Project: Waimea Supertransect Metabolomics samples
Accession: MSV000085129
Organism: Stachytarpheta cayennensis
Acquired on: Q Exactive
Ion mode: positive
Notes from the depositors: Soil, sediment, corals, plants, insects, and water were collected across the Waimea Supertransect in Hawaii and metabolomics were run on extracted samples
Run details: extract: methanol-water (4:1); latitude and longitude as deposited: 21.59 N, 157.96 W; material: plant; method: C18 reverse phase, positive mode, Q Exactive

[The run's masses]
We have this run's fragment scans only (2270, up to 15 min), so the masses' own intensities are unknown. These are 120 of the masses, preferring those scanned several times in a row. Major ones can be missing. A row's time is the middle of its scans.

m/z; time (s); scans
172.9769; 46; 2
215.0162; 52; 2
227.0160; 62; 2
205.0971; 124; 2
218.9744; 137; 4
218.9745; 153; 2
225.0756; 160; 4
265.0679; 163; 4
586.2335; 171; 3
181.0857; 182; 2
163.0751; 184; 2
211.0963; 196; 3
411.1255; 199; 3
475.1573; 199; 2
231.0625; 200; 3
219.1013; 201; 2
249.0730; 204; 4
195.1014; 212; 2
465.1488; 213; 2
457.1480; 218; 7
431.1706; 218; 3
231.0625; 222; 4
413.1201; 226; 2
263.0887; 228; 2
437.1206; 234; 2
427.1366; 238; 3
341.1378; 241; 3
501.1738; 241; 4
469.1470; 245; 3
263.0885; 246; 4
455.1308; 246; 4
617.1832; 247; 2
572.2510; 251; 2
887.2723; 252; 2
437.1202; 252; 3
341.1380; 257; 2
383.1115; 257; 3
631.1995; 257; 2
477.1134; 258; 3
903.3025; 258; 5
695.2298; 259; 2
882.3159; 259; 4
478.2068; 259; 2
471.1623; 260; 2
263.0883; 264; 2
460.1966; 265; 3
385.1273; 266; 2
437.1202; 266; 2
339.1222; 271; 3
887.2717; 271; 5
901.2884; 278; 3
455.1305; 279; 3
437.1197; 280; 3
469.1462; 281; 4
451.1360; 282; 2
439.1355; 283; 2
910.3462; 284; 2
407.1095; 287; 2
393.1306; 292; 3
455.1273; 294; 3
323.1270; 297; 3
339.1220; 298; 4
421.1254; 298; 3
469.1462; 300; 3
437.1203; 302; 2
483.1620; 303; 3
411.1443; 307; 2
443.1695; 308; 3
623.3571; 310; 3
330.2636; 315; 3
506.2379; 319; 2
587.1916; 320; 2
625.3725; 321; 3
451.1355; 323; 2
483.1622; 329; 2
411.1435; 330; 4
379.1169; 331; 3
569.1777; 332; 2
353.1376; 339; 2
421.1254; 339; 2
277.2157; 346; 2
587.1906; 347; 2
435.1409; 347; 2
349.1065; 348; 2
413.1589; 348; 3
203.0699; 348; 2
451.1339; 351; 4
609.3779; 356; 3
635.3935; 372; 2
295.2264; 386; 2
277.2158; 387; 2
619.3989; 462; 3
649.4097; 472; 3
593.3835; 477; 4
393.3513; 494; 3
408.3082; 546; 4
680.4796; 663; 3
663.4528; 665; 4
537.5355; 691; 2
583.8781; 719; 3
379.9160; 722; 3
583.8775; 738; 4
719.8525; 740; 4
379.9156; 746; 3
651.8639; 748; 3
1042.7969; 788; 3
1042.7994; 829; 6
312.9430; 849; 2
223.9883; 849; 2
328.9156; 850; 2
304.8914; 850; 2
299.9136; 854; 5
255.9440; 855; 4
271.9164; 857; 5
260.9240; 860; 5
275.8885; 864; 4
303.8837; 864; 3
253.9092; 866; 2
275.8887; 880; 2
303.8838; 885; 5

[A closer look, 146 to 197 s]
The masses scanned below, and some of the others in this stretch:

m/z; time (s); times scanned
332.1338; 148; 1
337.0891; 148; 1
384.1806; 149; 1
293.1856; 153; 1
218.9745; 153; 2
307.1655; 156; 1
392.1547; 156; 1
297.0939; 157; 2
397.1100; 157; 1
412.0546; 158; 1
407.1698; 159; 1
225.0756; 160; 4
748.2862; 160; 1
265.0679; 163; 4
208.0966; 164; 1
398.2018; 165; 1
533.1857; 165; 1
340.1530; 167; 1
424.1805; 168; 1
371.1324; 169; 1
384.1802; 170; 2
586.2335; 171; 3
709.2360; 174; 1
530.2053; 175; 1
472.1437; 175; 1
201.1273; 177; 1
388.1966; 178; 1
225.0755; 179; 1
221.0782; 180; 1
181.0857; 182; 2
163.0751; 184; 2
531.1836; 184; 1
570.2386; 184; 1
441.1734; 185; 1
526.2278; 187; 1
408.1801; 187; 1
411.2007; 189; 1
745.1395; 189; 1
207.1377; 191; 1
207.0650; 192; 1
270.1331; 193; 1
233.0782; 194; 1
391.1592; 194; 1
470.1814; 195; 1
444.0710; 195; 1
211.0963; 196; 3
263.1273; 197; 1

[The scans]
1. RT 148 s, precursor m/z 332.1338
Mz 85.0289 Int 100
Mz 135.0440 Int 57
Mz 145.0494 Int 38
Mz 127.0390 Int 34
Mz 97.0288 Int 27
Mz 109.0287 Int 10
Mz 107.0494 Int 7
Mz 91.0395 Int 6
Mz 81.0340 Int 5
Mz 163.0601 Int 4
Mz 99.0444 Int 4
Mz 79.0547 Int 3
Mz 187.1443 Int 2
Tentatively Mandelic acid O-Glucopyranoside, O=C(O)C(OC1OC(CO)C(O)C(O)C1O)c1ccccc1 or a related isomer (C14H18O8, [M+NH4]+). Likely class: Organooxygen compounds.
Fragment ions:
  m/z 163.0601 C6H11O5+
  m/z 145.0494 C6H9O4+
  m/z 135.0440 C8H7O2+
  m/z 127.0390 C6H7O3+
  m/z 109.0287 C6H5O2+
  m/z 107.0494 C7H7O+
  m/z 99.0444 C5H7O2+
  m/z 97.0288 C5H5O2+
  m/z 91.0395 C3H7O3+
  m/z 85.0289 C4H5O2+
  m/z 81.0340 C5H5O+

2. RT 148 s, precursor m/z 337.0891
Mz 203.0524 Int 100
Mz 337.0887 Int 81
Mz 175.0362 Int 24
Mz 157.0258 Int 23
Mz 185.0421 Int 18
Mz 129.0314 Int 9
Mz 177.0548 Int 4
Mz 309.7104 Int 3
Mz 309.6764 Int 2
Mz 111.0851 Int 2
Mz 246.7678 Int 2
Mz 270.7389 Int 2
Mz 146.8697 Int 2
Elutes with scan 1, and together they fit one molecule, C14H18O8, as [M+NH4]+ there and [M+Na]+ here. That would make the ion C14H18NaO8+.
Fragment ions:
  m/z 337.0887 C14H18NaO8+ (precursor)
  m/z 203.0524 C6H12NaO6+
  m/z 185.0421 C6H10NaO5+
  m/z 175.0362 C8H8NaO3+
  m/z 157.0258 C8H6NaO2+
  m/z 129.0314 C7H6NaO+
Candidates for C14H18O8 [M+Na]+, with the chance of each:
  Mandelic acid O-Glucopyranoside, O=C(O)C(OC1OC(CO)C(O)C(O)C1O)c1ccccc1: 46%
  other: 54%

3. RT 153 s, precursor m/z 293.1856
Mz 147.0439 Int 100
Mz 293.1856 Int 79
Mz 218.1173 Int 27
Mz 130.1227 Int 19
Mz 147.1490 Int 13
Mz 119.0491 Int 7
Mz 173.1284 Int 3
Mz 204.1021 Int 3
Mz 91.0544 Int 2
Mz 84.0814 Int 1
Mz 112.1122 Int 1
Likely formula C16H24N2O3 ([M+H]+, ion C16H25N2O3+).
Fragment ions:
  m/z 293.1856 C16H25N2O3+ (precursor)
  m/z 218.1173 C13H16NO2+ (loss of C3H9NO)
  m/z 147.1490 C7H19N2O+
  m/z 147.0439 C9H7O2+
  m/z 130.1227 C7H16NO+
  m/z 119.0491 C8H7O+
Candidates for C16H24N2O3 [M+H]+, with the chance of each:
  O=C(C=Cc1ccc(O)cc1)NCCCCNCCCO (in silico): 7%
  NCCCCN(CCCO)C(=O)C=Cc1ccc(O)cc1 (in silico): 3%
  NCCCCNCCCOC(=O)C=Cc1ccc(O)cc1 (in silico): 3%
  other: 87%

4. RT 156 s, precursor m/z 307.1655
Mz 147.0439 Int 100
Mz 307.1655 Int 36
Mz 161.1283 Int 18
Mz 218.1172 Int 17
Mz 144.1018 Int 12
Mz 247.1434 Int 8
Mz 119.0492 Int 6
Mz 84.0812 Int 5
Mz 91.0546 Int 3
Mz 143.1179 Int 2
Likely formula C16H22N2O4 ([M+H]+, ion C16H23N2O4+).
Fragment ions:
  m/z 307.1655 C16H23N2O4+ (precursor)
  m/z 218.1172 C13H16NO2+ (loss of C3H7NO2)
  m/z 161.1283 C7H17N2O2+
  m/z 147.0439 C9H7O2+
  m/z 144.1018 C7H14NO2+
  m/z 119.0492 C8H7O+
  m/z 84.0812 C5H10N+

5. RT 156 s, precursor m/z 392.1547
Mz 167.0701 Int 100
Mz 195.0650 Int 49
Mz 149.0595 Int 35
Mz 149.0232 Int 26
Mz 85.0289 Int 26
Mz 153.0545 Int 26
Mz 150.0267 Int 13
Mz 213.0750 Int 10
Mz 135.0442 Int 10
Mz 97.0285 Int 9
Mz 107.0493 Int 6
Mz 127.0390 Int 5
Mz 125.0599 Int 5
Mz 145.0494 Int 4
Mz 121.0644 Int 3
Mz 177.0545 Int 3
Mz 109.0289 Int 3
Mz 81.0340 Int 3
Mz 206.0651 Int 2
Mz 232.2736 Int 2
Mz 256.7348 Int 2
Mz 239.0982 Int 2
Likely formula C16H22O10 ([M+NH4]+, ion C16H26NO10+).
Fragment ions:
  m/z 195.0650 C10H11O4+
  m/z 167.0701 C9H11O3+
  m/z 153.0545 C8H9O3+
  m/z 149.0595 C9H9O2+
  m/z 149.0232 C8H5O3+
  m/z 145.0494 C6H9O4+
  m/z 135.0442 C8H7O2+
  m/z 127.0390 C6H7O3+
  m/z 125.0599 C7H9O2+
  m/z 107.0493 C7H7O+
  m/z 97.0285 C5H5O2+
  m/z 85.0289 C4H5O2+

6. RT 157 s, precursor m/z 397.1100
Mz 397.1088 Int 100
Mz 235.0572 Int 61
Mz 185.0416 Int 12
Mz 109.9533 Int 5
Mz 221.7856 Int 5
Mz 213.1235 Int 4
Appears at about the same time as scan 5, and the two masses fit one molecule, C16H22O10, as [M+NH4]+ there and [M+Na]+ here. Tentatively Geniposidic acid, O=C(O)C1=COC(OC2OC(CO)C(O)C(O)C2O)C2C(CO)=CCC12 or a related isomer (C16H22O10, [M+Na]+).
Fragment ions:
  m/z 397.1088 C16H22NaO10+ (precursor)
  m/z 235.0572 C10H12NaO5+
  m/z 185.0416 C6H10NaO5+
Candidates for C16H22O10 [M+Na]+, with the chance of each:
  Geniposidic acid, O=C(O)C1=COC(OC2OC(CO)C(O)C(O)C2O)C2C(CO)=CCC12: 41%
  CCCOC(=O)c1cc(O)c(O)c(OC2OC(CO)C(O)C(O)C2O)c1: 13%
  CCCC(=O)Oc1cc(O)c(OC2OC(CO)C(O)C(O)C2O)c(O)c1: 9%
  other: 37%

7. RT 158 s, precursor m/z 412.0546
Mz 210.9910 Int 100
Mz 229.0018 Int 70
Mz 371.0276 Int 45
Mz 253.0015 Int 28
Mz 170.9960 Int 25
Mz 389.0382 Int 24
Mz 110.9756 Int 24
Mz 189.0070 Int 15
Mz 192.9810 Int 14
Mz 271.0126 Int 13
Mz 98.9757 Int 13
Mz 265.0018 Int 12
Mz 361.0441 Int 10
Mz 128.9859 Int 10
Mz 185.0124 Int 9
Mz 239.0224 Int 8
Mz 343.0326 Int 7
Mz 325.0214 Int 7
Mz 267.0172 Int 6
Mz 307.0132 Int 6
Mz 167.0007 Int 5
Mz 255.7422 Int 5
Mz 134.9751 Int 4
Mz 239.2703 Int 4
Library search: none. Ranked ion formulas (unconfirmed): C13H18NO12S+ 0.29; C15H17F2KN3O4S+ 0.28.

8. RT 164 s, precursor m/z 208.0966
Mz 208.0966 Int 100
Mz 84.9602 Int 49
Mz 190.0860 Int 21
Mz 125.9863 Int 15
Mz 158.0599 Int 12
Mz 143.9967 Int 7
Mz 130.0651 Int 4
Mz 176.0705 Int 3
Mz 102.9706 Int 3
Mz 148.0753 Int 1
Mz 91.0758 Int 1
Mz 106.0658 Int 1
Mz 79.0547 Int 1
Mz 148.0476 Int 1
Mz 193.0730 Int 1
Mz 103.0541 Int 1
Ion formula C11H14NO3+; adduct and structure open.

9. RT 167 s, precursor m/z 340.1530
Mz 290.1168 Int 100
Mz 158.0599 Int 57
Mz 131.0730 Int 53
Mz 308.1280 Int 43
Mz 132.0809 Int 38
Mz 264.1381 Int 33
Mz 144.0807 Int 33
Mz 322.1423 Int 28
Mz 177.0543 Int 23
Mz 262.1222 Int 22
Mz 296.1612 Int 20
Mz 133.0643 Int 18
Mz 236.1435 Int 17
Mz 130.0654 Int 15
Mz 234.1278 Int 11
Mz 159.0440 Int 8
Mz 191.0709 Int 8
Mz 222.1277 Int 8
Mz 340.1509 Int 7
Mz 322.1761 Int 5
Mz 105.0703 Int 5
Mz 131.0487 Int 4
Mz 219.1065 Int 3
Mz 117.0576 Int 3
Likely formula C20H21NO4 ([M+H]+, ion C20H22NO4+). Likely class: Indoles and derivatives.
Fragment ions:
  m/z 340.1509 C20H22NO4+ (precursor)
  m/z 308.1280 C19H18NO3+ (loss of CH4O)
  m/z 264.1381 C18H18NO+ (loss of C2H4O3)
  m/z 262.1222 C18H16NO+ (loss of C2H6O3)
  m/z 236.1435 C17H18N+
  m/z 234.1278 C17H16N+
  m/z 222.1277 C16H16N+
  m/z 191.0709 C11H11O3+
  m/z 177.0543 C10H9O3+
  m/z 159.0440 C10H7O2+
  m/z 158.0599 C10H8NO+
  m/z 144.0807 C10H10N+
  m/z 133.0643 C9H9O+
  m/z 132.0809 C9H10N+
  m/z 131.0730 C9H9N+•
  m/z 131.0487 C9H7O+
  m/z 130.0654 C9H8N+
  m/z 105.0703 C8H9+

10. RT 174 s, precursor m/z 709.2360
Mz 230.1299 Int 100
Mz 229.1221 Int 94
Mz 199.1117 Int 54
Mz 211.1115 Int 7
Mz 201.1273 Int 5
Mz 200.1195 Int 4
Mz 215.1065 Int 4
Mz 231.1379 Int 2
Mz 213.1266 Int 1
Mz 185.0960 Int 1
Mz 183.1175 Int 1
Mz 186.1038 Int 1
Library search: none. Ranked ion formulas (unconfirmed): C51H33O4+ 0.12.

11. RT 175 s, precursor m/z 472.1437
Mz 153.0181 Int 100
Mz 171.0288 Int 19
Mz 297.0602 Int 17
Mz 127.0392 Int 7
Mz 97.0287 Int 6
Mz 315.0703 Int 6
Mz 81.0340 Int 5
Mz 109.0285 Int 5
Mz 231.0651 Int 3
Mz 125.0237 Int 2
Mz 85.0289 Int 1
Likely formula C20H22O12 ([M+NH4]+, ion C20H26NO12+). Likely class: Organooxygen compounds.
Fragment ions:
  m/z 297.0602 C13H13O8+
  m/z 171.0288 C7H7O5+
  m/z 153.0181 C7H5O4+
  m/z 127.0392 C6H7O3+
  m/z 109.0285 C6H5O2+
  m/z 97.0287 C5H5O2+
  m/z 81.0340 C5H5O+
Candidates for C20H22O12 [M+NH4]+, with the chance of each:
  COc1cc(OC2OC(COC(=O)c3cc(O)c(O)c(O)c3)C(O)C(O)C2O)ccc1O: 19%
  other: 81%

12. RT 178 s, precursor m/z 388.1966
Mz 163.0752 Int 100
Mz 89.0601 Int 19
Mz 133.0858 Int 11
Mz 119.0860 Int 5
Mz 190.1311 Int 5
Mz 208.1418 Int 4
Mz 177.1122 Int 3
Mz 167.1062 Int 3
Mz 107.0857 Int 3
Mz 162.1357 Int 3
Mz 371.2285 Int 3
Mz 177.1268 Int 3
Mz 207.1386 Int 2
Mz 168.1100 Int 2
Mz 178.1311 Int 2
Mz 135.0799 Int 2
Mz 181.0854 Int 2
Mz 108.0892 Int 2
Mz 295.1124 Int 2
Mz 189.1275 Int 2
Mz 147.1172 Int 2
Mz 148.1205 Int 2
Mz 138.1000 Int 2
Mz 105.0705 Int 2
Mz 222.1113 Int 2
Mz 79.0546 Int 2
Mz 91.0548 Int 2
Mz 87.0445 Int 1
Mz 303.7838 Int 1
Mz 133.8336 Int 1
Ion formula probably C18H30NO8+. This ion alone may not settle the call.
Fragment ions:
  m/z 163.0752 C10H11O2+
  m/z 133.0858 C6H13O3+
  m/z 119.0860 C9H11+
  m/z 89.0601 C4H9O2+

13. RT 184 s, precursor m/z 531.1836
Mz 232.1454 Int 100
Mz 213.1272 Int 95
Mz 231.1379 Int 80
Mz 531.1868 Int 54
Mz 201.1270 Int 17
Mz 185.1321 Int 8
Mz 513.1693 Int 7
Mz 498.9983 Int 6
Ion formula probably C25H32NaO11+.
Fragment ions:
  m/z 531.1868 C25H32NaO11+ (precursor)
  m/z 232.1454 C15H20O2+•
  m/z 231.1379 C15H19O2+
  m/z 213.1272 C15H17O+
  m/z 201.1270 C14H17O+
  m/z 185.1321 C14H17+

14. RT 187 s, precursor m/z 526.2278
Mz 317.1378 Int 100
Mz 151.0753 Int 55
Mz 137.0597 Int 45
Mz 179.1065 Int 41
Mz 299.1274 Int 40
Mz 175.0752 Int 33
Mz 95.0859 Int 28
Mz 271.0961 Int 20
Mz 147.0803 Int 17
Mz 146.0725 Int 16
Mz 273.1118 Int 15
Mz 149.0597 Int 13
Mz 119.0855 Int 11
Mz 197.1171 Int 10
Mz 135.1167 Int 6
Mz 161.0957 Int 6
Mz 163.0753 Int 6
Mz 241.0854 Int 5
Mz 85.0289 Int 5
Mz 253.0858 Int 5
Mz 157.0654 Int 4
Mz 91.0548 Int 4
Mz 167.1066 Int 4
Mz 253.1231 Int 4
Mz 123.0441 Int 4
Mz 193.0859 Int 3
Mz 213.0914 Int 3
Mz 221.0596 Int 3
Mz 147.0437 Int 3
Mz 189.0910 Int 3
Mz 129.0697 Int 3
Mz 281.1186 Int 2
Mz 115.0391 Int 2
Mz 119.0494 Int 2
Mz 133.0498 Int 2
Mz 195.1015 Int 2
Tentatively 4,7'-Epoxy-3'-methoxy-4',5,9,9'-lignanetetrol 9'-glucoside, COc1cc(C2Oc3c(O)cc(CCCO)cc3C2COC2OC(CO)C(O)C(O)C2O)ccc1O or a related isomer (C25H32O11, [M+NH4]+). Likely class: 2-arylbenzofuran flavonoids.
Fragment ions:
  m/z 317.1378 C18H21O5+
  m/z 299.1274 C18H19O4+
  m/z 273.1118 C16H17O4+
  m/z 271.0961 C16H15O4+
  m/z 253.0858 C16H13O3+
  m/z 241.0854 C15H13O3+
  m/z 197.1171 C11H17O3+
  m/z 179.1065 C11H15O2+
  m/z 175.0752 C11H11O2+
  m/z 163.0753 C10H11O2+
  m/z 161.0957 C11H13O+
  m/z 151.0753 C9H11O2+
  m/z 149.0597 C9H9O2+
  m/z 147.0803 C10H11O+
  m/z 146.0725 C10H10O+•
  m/z 137.0597 C8H9O2+
  m/z 135.1167 C10H15+
  m/z 119.0855 C9H11+
  m/z 95.0859 C7H11+
  m/z 85.0289 C4H5O2+

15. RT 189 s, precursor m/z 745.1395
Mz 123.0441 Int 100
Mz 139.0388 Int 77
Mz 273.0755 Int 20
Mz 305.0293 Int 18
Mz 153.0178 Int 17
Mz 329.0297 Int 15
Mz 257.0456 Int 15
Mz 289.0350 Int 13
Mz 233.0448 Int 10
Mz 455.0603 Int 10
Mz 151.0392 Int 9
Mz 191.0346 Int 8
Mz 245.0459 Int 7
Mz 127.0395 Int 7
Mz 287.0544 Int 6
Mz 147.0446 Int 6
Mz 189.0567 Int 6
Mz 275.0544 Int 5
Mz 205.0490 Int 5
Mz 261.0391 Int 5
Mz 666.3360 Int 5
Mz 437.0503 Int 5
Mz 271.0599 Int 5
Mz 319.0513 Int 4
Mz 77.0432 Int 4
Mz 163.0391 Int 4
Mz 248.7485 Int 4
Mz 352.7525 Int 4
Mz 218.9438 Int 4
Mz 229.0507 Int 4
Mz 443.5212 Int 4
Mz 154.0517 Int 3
Likely formula C37H28O17 ([M+H]+, ion C37H29O17+). Likely class: Flavonoids.
Fragment ions:
  m/z 455.0603 C22H15O11+
  m/z 437.0503 C22H13O10+
  m/z 329.0297 C16H9O8+
  m/z 305.0293 C14H9O8+
  m/z 289.0350 C14H9O7+
  m/z 287.0544 C15H11O6+
  m/z 273.0755 C15H13O5+
  m/z 271.0599 C15H11O5+
  m/z 261.0391 C13H9O6+
  m/z 257.0456 C14H9O5+
  m/z 233.0448 C12H9O5+
  m/z 205.0490 C11H9O4+
  m/z 191.0346 C10H7O4+
  m/z 163.0391 C9H7O3+
  m/z 153.0178 C7H5O4+
  m/z 151.0392 C8H7O3+
  m/z 147.0446 C9H7O2+
  m/z 139.0388 C7H7O3+
  m/z 127.0395 C6H7O3+
  m/z 123.0441 C7H7O2+

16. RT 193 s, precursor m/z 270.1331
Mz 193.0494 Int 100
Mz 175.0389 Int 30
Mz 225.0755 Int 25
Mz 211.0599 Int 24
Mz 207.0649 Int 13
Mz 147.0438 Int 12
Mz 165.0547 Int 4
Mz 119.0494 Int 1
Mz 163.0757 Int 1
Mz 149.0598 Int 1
Ion formula probably C13H20NO5+.
Fragment ions:
  m/z 225.0755 C11H13O5+ (loss of C2H7N)
  m/z 211.0599 C10H11O5+ (loss of C3H9N)
  m/z 207.0649 C11H11O4+
  m/z 193.0494 C10H9O4+
  m/z 175.0389 C10H7O3+
  m/z 147.0438 C9H7O2+

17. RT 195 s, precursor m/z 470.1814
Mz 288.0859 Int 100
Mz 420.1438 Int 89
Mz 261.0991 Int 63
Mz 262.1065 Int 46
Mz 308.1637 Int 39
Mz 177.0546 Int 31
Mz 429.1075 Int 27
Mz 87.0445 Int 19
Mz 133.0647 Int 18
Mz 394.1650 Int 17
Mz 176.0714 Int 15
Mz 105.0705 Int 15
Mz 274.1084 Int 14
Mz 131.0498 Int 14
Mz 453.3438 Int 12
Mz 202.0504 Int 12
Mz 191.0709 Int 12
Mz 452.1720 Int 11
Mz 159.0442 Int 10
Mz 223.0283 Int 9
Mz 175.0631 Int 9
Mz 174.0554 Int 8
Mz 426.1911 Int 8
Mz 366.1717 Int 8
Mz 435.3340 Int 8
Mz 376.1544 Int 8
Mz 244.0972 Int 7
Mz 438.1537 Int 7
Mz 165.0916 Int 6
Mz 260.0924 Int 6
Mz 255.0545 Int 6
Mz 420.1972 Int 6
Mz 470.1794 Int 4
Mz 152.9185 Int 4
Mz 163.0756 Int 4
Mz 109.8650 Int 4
Ion formula C25H28NO8+; adduct and structure open.
Fragment ions:
  m/z 470.1794 C25H28NO8+ (precursor)
  m/z 452.1720 C25H26NO7+ (loss of H2O)
  m/z 426.1911 C24H28NO6+ (loss of CO2)
  m/z 420.1438 C24H22NO6+
  m/z 394.1650 C23H24NO5+ (loss of C2H4O3)
  m/z 376.1544 C23H22NO4+ (loss of C2H6O4)
  m/z 366.1717 C22H24NO4+
  m/z 274.1084 C15H16NO4+
  m/z 261.0991 C14H15NO4+•
  m/z 260.0924 C14H14NO4+
  m/z 244.0972 C14H14NO3+
  m/z 202.0504 C11H8NO3+
  m/z 191.0709 C11H11O3+
  m/z 177.0546 C10H9O3+
  m/z 176.0714 C10H10NO2+
  m/z 174.0554 C10H8NO2+
  m/z 165.0916 C10H13O2+
  m/z 163.0756 C10H11O2+
  m/z 159.0442 C10H7O2+
  m/z 133.0647 C9H9O+
  m/z 131.0498 C9H7O+
  m/z 105.0705 C8H9+
  m/z 87.0445 C4H7O2+

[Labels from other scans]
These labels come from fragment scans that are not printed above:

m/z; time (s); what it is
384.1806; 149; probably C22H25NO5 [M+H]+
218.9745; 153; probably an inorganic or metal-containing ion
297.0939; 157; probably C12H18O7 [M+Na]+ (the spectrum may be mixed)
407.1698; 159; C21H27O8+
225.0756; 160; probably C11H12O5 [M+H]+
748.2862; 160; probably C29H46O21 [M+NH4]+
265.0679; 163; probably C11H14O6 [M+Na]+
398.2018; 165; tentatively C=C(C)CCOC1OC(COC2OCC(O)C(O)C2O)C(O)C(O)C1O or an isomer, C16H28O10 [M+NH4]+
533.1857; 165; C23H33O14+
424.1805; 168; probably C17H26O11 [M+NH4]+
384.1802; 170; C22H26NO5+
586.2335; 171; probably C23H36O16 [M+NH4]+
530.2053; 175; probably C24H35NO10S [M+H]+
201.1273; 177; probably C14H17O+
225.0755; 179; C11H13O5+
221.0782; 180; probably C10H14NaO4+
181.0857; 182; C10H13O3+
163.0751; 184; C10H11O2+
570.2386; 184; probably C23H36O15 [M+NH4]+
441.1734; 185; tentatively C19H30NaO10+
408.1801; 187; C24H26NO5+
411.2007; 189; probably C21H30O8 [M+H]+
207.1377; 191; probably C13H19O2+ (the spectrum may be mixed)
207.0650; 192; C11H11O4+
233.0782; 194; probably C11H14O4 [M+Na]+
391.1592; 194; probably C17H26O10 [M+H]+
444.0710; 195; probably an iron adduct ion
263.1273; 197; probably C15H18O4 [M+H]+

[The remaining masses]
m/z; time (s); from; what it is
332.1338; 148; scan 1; tentatively Mandelic acid O-Glucopyranoside or an isomer, C14H18O8 [M+NH4]+
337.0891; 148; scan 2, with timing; probably [M+Na]+ of the molecule that gives 332.1338 (tentatively Mandelic acid O-Glucopyranoside or an isomer)
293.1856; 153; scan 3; probably C16H24N2O3 [M+H]+
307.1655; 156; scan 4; probably C16H22N2O4 [M+H]+
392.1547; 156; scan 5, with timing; probably [M+NH4]+ of the molecule that gives 397.1100 (tentatively Geniposidic acid or an isomer)
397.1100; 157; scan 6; tentatively Geniposidic acid or an isomer, C16H22O10 [M+Na]+
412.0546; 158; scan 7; not assigned
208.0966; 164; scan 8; probably C11H14NO3+
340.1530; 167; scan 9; probably C20H21NO4 [M+H]+
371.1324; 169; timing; probably [M+H-2H2O]+ of the molecule that gives 424.1805 (C17H26O11)
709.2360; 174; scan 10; not assigned
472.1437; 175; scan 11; probably C20H22O12 [M+NH4]+
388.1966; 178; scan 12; tentatively C18H30NO8+
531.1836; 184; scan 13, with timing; probably [M+Na]+ of the molecule that gives 526.2278 (C25H32O11)
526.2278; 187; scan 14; tentatively 4,7'-Epoxy-3'-methoxy-4',5,9,9'-lignanetetrol 9'-glucoside or an isomer, C25H32O11 [M+NH4]+
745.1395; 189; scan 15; probably C37H28O17 [M+H]+
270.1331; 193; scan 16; tentatively C13H20NO5+
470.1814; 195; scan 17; C25H28NO8+
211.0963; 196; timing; probably [M+H]+ of the molecule that gives 233.0782 (C11H14O4)

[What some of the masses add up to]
- At 148 s, 2 masses probably come from one molecule, tentatively Mandelic acid O-Glucopyranoside or an isomer (C14H18O8): 332.1338 [M+NH4]+ and 337.0891 [M+Na]+.
- At 157 s, 2 masses probably come from one molecule, tentatively Geniposidic acid or an isomer (C16H22O10): 397.1100 [M+Na]+ and 392.1547 [M+NH4]+.
- At 168 s, 2 masses probably come from one molecule, C17H26O11: 424.1805 [M+NH4]+ and 371.1324 [M+H-2H2O]+.
- At 187 s, 2 masses probably come from one molecule, tentatively 4,7'-Epoxy-3'-methoxy-4',5,9,9'-lignanetetrol 9'-glucoside or an isomer (C25H32O11): 526.2278 [M+NH4]+ and 531.1836 [M+Na]+.
- At 194 s, 2 masses probably come from one molecule, C11H14O4: 233.0782 [M+Na]+ and 211.0963 [M+H]+.